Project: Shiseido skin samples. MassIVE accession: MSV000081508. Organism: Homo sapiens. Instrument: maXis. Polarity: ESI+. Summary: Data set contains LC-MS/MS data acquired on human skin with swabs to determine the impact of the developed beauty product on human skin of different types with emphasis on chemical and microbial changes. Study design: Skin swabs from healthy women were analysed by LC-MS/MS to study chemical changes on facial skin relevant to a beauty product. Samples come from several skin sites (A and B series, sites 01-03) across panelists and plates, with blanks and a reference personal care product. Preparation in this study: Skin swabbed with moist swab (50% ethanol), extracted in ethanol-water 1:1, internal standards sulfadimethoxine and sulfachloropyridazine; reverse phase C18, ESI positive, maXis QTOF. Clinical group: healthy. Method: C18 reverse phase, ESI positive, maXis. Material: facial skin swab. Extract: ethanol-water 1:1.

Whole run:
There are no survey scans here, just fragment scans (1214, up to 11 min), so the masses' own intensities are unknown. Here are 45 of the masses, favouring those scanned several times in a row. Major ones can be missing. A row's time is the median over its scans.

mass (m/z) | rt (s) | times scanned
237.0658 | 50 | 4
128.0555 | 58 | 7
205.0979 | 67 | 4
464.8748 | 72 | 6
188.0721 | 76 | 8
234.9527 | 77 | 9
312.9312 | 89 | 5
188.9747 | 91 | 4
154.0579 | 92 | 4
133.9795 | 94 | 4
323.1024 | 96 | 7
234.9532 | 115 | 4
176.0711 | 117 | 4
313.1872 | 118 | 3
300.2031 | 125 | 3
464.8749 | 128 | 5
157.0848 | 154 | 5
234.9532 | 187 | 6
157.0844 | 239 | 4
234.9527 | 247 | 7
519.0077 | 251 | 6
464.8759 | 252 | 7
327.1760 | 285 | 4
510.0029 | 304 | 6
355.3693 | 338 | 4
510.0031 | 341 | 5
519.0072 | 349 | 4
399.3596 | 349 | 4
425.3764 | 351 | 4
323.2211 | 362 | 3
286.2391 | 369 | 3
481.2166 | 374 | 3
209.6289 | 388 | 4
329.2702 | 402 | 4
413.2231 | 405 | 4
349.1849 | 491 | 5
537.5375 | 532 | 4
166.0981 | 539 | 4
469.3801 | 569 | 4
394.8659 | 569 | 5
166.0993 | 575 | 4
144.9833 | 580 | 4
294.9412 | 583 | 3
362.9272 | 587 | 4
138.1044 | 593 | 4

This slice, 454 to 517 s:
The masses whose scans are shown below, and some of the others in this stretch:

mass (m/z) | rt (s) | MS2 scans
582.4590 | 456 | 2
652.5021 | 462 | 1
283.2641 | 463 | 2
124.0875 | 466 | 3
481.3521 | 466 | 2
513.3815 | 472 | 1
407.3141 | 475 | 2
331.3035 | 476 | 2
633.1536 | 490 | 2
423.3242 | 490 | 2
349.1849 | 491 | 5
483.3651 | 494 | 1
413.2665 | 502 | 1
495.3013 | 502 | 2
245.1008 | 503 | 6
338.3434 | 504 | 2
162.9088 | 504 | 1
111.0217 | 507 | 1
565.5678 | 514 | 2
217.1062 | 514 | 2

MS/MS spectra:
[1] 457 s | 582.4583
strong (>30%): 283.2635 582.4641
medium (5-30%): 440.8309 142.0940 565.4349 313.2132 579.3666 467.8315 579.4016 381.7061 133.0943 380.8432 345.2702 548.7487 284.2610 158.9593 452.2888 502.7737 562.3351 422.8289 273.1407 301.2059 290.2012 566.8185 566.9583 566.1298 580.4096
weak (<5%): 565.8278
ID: Ion formula C30H64NO9+; adduct and structure open. This scan alone may not settle the call.

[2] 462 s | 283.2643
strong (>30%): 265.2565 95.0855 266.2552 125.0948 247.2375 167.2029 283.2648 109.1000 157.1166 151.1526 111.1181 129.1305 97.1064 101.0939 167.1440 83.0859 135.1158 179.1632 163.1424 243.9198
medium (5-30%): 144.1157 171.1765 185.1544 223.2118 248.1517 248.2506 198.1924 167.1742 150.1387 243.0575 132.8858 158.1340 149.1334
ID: Best ion formula, uncertain: C18H35O2+.

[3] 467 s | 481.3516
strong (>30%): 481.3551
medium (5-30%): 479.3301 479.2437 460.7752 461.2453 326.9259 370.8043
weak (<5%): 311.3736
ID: Ion formula C26H50NaO6+; adduct and structure open. This ion alone may not settle the call.

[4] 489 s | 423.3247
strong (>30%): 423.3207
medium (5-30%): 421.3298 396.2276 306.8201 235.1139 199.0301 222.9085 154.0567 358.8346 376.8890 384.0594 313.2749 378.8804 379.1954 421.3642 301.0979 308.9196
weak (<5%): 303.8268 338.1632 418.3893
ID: Best ion formula, uncertain: C27H44NaO2+. This ion alone may not settle the call.

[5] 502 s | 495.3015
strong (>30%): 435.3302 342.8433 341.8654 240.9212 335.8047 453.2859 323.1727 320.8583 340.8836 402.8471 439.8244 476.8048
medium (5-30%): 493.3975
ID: Ion formula C29H45NaO3P+; adduct and structure open. This ion alone may not settle the call.

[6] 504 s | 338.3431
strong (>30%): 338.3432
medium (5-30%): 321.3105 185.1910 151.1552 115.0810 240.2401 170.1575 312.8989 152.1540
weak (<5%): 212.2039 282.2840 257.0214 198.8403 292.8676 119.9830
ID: Ion formula C22H44NO+; adduct and structure open. This scan alone may not settle the call.

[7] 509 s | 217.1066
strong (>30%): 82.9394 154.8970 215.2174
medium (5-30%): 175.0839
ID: Reads as inorganic or metal-containing ion. This scan alone may not settle the call. (p = 0.61)

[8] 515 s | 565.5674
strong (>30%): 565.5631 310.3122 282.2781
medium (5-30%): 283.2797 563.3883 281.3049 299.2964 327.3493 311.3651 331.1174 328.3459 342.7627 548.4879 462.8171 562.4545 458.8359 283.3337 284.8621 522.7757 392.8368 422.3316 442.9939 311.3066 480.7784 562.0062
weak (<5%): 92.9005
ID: [M+H]+ of C36H72N2O2; a weak lead is N-[2-(hexadecanoylamino)ethyl]octadecanamide, CCCCCCCCCCCCCCCCCC(=O)NCCNC(=O)CCCCCCCCCCCCCCC or something close to it. This scan alone may not settle the call. (p = 0.69).
Fragment ions: 282.2781: C18H36NO+ | 283.3337: C20H43+ | 299.2964: C19H39O2+ | 310.3122: C20H40NO+ | 311.3066: C19H39N2O+ | 311.3651: C22H47+ | 565.5631: C36H73N2O2+ precursor

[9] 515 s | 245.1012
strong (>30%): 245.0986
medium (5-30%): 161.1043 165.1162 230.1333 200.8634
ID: Best ion formula, uncertain: C10H14N4NaO2+.

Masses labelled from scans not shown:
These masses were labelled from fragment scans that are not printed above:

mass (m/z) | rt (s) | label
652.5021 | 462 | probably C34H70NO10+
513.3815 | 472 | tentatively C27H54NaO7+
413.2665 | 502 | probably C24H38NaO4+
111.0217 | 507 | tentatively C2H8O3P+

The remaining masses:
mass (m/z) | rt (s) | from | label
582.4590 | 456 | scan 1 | probably C30H64NO9+
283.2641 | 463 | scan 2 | tentatively C18H35O2+
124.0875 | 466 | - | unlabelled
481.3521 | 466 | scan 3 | probably C26H50NaO6+
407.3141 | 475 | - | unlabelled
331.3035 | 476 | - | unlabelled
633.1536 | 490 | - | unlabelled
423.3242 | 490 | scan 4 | tentatively C27H44NaO2+
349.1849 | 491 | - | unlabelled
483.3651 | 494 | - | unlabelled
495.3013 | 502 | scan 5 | probably C29H45NaO3P+
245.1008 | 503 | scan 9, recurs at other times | tentatively C10H14N4NaO2+ (perhaps background, or a peak's tail)
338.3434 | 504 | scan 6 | probably C22H44NO+
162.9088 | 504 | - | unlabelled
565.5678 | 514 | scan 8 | tentatively N-[2-(hexadecanoylamino)ethyl]octadecanamide or an isomer, C36H72N2O2 [M+H]+, usually a lab contaminant
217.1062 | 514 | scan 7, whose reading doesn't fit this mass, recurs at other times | unlabelled (perhaps background, or a peak's tail)